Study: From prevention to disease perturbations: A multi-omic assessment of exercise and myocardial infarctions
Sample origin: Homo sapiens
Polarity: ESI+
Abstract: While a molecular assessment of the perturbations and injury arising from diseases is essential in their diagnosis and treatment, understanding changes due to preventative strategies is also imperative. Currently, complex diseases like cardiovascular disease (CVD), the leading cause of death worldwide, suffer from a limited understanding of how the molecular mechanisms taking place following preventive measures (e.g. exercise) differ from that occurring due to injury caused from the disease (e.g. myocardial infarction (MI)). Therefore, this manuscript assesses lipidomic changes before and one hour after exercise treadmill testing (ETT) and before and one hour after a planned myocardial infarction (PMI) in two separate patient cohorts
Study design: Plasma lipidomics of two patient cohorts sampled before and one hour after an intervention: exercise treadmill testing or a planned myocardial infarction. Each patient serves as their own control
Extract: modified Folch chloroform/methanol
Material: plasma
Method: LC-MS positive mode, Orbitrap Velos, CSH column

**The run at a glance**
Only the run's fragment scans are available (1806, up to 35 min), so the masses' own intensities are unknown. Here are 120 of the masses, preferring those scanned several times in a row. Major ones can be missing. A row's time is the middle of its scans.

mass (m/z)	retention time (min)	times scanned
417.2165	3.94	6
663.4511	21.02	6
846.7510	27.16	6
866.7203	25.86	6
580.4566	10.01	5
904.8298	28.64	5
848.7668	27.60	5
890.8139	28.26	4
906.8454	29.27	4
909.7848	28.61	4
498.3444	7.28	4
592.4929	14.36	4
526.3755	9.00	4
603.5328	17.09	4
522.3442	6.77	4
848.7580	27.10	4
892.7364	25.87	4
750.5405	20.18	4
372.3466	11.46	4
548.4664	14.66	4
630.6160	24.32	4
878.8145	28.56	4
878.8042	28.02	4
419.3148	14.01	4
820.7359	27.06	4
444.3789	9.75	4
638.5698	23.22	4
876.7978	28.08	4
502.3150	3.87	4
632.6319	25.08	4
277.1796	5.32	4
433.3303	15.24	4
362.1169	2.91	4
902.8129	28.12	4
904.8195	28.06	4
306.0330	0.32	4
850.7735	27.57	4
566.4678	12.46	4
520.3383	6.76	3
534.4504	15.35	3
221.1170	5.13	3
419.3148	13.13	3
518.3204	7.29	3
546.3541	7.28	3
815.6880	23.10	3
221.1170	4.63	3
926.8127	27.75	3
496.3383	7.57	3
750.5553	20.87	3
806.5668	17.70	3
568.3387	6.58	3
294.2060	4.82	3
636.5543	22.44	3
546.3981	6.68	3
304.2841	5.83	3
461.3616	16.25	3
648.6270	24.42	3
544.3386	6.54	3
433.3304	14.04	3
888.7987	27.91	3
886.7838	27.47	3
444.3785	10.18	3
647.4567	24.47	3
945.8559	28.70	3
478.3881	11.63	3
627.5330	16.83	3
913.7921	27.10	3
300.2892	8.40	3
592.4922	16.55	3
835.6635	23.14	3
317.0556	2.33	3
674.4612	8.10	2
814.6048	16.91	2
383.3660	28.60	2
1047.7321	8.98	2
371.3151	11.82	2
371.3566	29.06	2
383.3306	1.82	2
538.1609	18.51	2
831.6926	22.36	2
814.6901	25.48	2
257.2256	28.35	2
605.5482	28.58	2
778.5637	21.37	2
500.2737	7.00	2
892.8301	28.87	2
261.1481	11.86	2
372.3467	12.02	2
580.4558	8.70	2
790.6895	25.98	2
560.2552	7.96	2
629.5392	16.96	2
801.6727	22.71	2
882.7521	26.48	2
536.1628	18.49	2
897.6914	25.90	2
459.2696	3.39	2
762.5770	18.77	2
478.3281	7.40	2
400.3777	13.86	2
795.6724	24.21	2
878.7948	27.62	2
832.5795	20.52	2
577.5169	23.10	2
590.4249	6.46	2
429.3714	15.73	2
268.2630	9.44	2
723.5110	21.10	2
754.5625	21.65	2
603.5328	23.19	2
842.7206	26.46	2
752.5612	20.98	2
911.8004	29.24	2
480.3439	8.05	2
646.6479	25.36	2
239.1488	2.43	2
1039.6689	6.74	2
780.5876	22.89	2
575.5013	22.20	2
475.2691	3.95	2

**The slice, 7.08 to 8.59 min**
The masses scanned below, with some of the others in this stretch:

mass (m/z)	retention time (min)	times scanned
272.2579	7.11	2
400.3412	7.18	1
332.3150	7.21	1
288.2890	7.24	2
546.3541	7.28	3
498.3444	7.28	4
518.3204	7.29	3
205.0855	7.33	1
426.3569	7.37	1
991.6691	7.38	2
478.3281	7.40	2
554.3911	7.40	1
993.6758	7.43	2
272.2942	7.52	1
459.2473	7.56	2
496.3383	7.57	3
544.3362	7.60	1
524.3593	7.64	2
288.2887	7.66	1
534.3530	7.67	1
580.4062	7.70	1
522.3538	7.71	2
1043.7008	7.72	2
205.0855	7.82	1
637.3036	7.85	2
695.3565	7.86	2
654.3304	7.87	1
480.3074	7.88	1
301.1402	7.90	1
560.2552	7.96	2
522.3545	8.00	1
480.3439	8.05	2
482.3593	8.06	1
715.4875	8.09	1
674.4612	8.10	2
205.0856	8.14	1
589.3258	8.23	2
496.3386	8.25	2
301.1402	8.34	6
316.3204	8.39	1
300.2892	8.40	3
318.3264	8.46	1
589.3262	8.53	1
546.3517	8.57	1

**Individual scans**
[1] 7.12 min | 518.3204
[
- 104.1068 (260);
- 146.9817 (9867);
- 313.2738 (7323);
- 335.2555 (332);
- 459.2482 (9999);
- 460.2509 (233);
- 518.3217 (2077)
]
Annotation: A weak lead: LPC 16:0, C24H50NO7P, [M+Na]+. (p = 0.64).
Annotated peaks:
146.9817: C2H5NaO4P+
313.2738: C19H37O3+
459.2482: C21H41NaO7P+ (loss of C3H9N)
518.3217: C24H50NNaO7P+ precursor

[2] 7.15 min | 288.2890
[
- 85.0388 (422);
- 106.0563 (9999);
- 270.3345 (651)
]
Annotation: Ion formula C17H38NO2+; adduct and structure open.

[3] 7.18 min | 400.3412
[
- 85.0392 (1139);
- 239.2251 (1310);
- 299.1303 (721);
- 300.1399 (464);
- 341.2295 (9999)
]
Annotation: Tentative composition C23H46NO4+. Much of the strong signal is not assigned to this ion.

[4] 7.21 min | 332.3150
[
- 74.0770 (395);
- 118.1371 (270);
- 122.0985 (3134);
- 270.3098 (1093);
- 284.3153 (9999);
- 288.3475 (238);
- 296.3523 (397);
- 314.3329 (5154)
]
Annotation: Tentative composition C19H42NO3+. This scan alone may not settle the call.

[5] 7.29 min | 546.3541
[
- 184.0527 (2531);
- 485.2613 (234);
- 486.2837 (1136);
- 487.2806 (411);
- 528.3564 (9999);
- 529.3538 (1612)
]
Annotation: Ion formula C28H53NO7P+; adduct and structure open. This scan alone may not settle the call. Much of the strong signal is not assigned to this ion.

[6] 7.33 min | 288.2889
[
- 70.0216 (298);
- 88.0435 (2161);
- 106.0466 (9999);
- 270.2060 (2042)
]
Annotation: Ion formula C17H38NO2+; adduct and structure open.

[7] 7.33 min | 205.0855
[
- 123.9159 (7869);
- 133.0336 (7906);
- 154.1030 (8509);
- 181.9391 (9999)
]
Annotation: Tentative composition C12H13O3+. This scan alone may not settle the call.

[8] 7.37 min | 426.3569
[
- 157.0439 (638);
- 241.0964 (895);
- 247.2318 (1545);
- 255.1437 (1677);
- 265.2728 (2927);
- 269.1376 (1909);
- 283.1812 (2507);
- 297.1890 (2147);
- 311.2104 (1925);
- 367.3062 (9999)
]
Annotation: Tentative composition C25H48NO4+.

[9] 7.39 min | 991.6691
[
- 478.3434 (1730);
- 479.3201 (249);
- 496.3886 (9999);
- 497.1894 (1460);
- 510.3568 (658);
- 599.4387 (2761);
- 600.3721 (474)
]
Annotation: Ion formula C48H101N2O14P2+; adduct and structure open. This scan alone may not settle the call. (p = 0.96).
Annotated peaks:
478.3434: C28H49NO3P+
599.4387: C29H64N2O8P+

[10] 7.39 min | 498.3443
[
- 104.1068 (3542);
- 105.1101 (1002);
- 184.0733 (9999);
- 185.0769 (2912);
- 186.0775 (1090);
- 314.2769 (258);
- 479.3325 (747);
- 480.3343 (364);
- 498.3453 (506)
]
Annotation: Tentative composition C24H51NO7P+. (p = 0.86) Class: Glycerophospholipids. The selected precursor is its M+2 isotope peak.

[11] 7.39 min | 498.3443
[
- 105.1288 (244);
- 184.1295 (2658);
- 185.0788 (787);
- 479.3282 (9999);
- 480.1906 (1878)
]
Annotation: Tentative composition C24H51NO7P+. The selected precursor is its M+2 isotope peak.

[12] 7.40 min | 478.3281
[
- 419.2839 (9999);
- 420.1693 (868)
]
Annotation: Ion formula C24H49NO6P+; adduct and structure open. This scan alone may not settle the call.

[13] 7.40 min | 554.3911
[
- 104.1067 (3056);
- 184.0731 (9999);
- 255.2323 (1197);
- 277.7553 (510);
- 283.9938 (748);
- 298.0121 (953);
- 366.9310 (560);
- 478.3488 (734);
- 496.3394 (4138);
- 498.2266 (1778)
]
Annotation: Tentative composition C26H57N3O7P+. This scan alone may not settle the call. (p = 0.71).
Annotated peaks:
104.1067: C5H14NO+
184.0731: C5H15NO4P+
255.2323: C16H31O2+
496.3394: C24H51NO7P+ (loss of C2H6N2)

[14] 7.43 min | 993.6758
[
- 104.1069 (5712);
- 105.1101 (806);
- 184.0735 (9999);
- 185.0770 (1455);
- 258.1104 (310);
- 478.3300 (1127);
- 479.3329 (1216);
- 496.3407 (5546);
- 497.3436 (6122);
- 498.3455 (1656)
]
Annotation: Tentative composition C48H101N2O14P2+. The selected precursor is its M+2 isotope peak. (p = 0.88)

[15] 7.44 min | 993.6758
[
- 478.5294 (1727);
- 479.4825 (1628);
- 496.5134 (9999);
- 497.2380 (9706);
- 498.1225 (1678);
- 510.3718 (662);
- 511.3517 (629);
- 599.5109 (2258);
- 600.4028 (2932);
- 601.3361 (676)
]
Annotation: Tentative composition C48H101N2O14P2+. The selected precursor is its M+2 isotope peak. (p = 0.88)

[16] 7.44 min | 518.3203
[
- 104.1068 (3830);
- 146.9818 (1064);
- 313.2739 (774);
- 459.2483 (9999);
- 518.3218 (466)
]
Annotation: Probably LPC 16:0, C24H50NO7P, as [M+Na]+. (p = 0.73).
Annotated peaks:
104.1068: C5H14NO+
146.9818: C2H5NaO4P+
313.2739: C19H37O3+
459.2483: C21H41NaO7P+ (loss of C3H9N)
518.3218: C24H50NNaO7P+ precursor

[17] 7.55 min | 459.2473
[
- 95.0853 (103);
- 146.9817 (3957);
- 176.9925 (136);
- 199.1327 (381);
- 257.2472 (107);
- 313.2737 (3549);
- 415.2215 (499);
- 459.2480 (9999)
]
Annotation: [M+Na]+ of C21H41O7P; a weak lead is C=COP(=O)(O)OCC(O)COC(=O)CCCCCCCCCCCCCCC or something close to it. (p = 0.51).
Possible structures for C21H41O7P [M+Na]+ (probability):
C=COP(=O)(O)OCC(O)COC(=O)CCCCCCCCCCCCCCC: 25%
CCCCCCCCCCCCCCCC(=O)OCC(O)COP1(=O)OCCO1 (in silico): 10%
something else: 65%
Annotated peaks:
146.9817: C2H5NaO4P+
199.1327: C11H19O3+
313.2737: C19H37O3+
415.2215: C19H37NaO6P+ (loss of C2H4O)
459.2480: C21H41NaO7P+ precursor

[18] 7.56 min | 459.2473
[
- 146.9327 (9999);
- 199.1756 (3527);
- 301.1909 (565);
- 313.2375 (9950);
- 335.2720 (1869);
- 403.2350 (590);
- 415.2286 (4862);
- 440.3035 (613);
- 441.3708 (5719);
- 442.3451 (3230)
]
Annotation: Tentative composition C21H41NaO7P+. This scan alone may not settle the call.

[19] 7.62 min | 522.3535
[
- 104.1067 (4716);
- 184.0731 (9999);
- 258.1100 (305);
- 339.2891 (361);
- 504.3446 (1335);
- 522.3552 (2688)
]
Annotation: Level 3: LPC 18:1 | C26H52NO7P | [M+H]+.
Annotated peaks:
104.1067: C5H14NO+
184.0731: C5H15NO4P+
504.3446: C26H51NO6P+ (loss of H2O)
522.3552: C26H53NO7P+ precursor

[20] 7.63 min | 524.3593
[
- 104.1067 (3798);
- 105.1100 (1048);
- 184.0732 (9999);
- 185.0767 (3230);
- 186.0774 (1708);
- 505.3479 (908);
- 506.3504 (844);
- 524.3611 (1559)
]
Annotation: Tentative composition C26H53NO7P+. The selected precursor is its M+2 isotope peak. (p = 0.83)

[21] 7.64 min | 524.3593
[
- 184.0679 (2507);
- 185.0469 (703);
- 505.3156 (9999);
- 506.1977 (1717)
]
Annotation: Tentative composition C26H53NO7P+. The selected precursor is its M+2 isotope peak.

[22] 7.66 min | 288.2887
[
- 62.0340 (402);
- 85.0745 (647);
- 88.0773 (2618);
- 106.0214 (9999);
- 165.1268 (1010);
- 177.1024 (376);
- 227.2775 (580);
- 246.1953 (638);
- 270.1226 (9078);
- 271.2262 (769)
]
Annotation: Tentative composition C17H38NO2+.

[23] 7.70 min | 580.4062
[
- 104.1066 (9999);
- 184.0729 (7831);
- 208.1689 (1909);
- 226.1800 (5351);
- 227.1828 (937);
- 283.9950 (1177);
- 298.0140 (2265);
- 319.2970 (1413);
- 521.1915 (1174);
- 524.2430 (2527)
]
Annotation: Tentative composition C28H59N3O7P+. This scan alone may not settle the call. (p = 0.72).
Annotated peaks:
104.1066: C5H14NO+
184.0729: C5H15NO4P+
208.1689: C13H22NO+
226.1800: C13H24NO2+
319.2970: C20H37N3+•

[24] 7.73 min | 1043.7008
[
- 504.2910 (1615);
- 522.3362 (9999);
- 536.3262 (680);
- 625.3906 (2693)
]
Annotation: Comes out with scan 19, and the two masses fit one molecule, C26H52NO7P, as [M+H]+ there and [2M+H]+ here. That would make the ion C52H105N2O14P2+.

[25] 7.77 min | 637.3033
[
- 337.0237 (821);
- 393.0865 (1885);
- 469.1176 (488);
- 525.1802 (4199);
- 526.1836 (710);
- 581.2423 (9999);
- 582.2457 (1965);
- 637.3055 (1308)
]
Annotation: Tentative composition C33H51O8P2+. (p = 0.58).
Possible structures for C33H50O8P2 [M+H]+ (probability):
CC(C)(C)c1ccc(OP2(=O)OCC3(CO2)COP(=O)(Oc2ccc(C(C)(C)C)cc2C(C)(C)C)OC3)c(C(C)(C)C)c1: 47%
something else: 53%
Annotated peaks:
337.0237: C11H15O8P2+
393.0865: C15H23O8P2+
469.1176: C21H27O8P2+
525.1802: C25H35O8P2+
581.2423: C29H43O8P2+ (loss of C4H8)
637.3055: C33H51O8P2+ precursor

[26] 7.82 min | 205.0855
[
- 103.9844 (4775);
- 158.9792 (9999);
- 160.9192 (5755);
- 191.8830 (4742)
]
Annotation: Tentative composition C12H13O3+.

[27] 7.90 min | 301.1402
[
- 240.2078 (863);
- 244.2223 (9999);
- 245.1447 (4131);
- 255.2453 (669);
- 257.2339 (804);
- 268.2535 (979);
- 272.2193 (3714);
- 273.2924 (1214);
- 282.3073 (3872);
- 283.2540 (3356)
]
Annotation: Ion formula C16H22NaO4+; adduct and structure open. This ion alone may not settle the call.

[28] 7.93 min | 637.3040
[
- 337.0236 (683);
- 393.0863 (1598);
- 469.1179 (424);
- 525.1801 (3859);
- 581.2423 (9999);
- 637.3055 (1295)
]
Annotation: Precursor loses C4H8 to 581.2423. Formula candidates: C29H49O15+, score 0.83. Under C29H49O15+: assigned product ions: 581.2423 C25H41O15+, 525.1801 C21H33O15+, 469.1179 C17H25O15+, 393.0863 C11H21O15+. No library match.

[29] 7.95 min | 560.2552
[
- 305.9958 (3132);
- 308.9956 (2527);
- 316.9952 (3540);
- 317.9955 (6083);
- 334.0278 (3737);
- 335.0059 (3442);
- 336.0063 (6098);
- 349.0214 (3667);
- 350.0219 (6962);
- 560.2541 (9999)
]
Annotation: No confident formula. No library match.

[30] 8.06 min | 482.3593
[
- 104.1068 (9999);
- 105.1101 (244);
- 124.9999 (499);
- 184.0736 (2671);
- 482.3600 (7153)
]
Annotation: Probably LPC O-16:0, C24H52NO6P, as [M+H]+. (p = 0.84).
Annotated peaks:
104.1068: C5H14NO+
124.9999: C2H6O4P+
184.0736: C5H15NO4P+
482.3600: C24H53NO6P+ precursor

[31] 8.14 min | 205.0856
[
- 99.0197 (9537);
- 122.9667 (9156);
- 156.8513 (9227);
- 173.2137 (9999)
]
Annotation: Tentative composition C12H13O3+. This scan alone may not settle the call.

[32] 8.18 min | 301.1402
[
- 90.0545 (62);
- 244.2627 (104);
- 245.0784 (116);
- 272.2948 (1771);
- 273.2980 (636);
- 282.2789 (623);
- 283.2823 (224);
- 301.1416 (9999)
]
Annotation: Ion formula C16H22NaO4+; adduct and structure open. This ion alone may not settle the call.

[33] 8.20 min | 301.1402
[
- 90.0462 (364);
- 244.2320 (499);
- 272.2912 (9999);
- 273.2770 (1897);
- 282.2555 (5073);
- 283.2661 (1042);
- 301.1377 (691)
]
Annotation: Ion formula C16H22NaO4+; adduct and structure open. This ion alone may not settle the call. Much of the strong signal is not assigned to this ion.

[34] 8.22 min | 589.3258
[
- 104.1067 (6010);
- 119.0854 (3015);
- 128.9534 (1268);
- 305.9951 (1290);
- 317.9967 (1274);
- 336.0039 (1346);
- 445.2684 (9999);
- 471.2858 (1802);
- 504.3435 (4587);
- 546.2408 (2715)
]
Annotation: Low-mass fragments fit 119.0854 C9H11+, 104.1067 C5H14NO+. No confident formula. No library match.

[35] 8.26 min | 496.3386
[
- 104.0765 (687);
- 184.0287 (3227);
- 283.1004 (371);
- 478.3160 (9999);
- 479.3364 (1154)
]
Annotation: Tentative composition C24H51NO7P+. Much of the strong signal is not assigned to this ion.

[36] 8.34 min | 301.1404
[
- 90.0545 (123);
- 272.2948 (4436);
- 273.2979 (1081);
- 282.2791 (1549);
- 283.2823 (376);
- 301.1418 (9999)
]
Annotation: Ion formula C16H22NaO4+; adduct and structure open. This ion alone may not settle the call.

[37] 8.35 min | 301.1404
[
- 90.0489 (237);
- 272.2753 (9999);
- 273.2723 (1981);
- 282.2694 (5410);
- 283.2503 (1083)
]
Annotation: Tentative composition C16H22NaO4+. Much of the strong signal is not assigned to this ion.

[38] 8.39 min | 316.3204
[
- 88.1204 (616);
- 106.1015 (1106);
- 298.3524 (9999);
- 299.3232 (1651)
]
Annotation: Ion formula C19H42NO2+; adduct and structure open.

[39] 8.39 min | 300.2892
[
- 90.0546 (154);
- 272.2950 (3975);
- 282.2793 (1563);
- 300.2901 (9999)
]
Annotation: Likely formula C18H37NO2 ([M+H]+, ion C18H38NO2+). (p = 0.77).
Annotated peaks:
272.2950: C17H38NO+ (loss of CO)
282.2793: C18H36NO+ (loss of H2O)
300.2901: C18H38NO2+ precursor

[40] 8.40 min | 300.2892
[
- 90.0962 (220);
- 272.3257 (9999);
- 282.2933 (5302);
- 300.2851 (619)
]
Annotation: Ion formula C18H38NO2+; adduct and structure open. Much of the strong signal is not assigned to this ion.

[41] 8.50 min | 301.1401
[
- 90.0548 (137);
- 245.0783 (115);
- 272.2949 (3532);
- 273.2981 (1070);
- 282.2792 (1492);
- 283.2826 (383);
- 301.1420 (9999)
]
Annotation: Ion formula C16H22NaO4+; adduct and structure open. This ion alone may not settle the call.

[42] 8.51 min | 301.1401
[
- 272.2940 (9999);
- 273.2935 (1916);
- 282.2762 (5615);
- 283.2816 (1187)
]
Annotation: Ion formula C16H22NaO4+; adduct and structure open. This ion alone may not settle the call. Much of the strong signal is not assigned to this ion.

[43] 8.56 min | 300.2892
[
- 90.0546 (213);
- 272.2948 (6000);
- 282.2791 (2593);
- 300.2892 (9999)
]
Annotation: Likely formula C18H37NO2 ([M+H]+, ion C18H38NO2+). (p = 0.77).
Annotated peaks:
272.2948: C17H38NO+ (loss of CO)
282.2791: C18H36NO+ (loss of H2O)
300.2892: C18H38NO2+ precursor

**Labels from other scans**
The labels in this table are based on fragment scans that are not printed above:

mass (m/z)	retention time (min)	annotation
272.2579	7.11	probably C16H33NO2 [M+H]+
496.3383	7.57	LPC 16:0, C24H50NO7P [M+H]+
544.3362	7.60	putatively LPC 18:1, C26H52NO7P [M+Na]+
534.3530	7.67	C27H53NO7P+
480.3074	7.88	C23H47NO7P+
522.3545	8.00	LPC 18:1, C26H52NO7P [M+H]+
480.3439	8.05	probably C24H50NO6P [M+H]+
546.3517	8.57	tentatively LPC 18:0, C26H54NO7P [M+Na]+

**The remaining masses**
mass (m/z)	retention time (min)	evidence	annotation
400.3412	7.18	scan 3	tentatively C23H46NO4+ (the spectrum may be mixed)
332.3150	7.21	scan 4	tentatively C19H42NO3+
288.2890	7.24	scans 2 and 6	probably C17H38NO2+
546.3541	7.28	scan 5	probably C28H53NO7P+ (the spectrum may be mixed)
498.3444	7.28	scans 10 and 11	perhaps an isotope peak of C24H51NO7P+
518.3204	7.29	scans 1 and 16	likely LPC 16:0, C24H50NO7P [M+Na]+
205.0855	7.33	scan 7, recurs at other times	tentatively C12H13O3+ (perhaps background, or a peak's tail)
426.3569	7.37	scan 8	tentatively C25H48NO4+
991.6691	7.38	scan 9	probably C48H101N2O14P2+
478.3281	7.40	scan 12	probably C24H49NO6P+
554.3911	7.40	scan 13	tentatively C26H57N3O7P+
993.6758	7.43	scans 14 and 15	perhaps an isotope peak of C48H101N2O14P2+
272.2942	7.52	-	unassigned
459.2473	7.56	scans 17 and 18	tentatively C=COP(=O)(O)OCC(O)COC(=O)CCCCCCCCCCCCCCC or an isomer, C21H41O7P [M+Na]+
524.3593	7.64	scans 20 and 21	perhaps an isotope peak of C26H53NO7P+
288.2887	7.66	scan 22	tentatively C17H38NO2+
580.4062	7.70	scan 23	tentatively C28H59N3O7P+
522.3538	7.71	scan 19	LPC 18:1, C26H52NO7P [M+H]+
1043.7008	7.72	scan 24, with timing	probably [2M+H]+ of the molecule that gives 522.3538 (LPC 18:1)
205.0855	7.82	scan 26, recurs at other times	tentatively C12H13O3+ (perhaps background, or a peak's tail)
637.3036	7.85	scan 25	tentatively C33H51O8P2+
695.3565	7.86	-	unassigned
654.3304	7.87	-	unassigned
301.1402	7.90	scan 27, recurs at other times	probably C16H22NaO4+ (perhaps background, or a peak's tail)
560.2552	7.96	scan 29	unassigned
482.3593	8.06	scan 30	likely LPC O-16:0, C24H52NO6P [M+H]+
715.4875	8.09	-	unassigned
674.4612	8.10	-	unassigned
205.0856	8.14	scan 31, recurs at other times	tentatively C12H13O3+ (perhaps background, or a peak's tail)
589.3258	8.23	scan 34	unassigned
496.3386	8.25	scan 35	tentatively C24H51NO7P+ (the spectrum may be mixed)
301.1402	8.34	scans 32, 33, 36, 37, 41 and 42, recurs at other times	probably C16H22NaO4+ (perhaps background, or a peak's tail)
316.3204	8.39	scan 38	probably C19H42NO2+
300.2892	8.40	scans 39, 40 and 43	probably C18H37NO2 [M+H]+
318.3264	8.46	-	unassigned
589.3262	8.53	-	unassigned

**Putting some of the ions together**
- At 7.71 min, 2 masses probably come from one molecule, LPC 18:1 (C26H52NO7P): 522.3538 [M+H]+ and 1043.7008 [2M+H]+.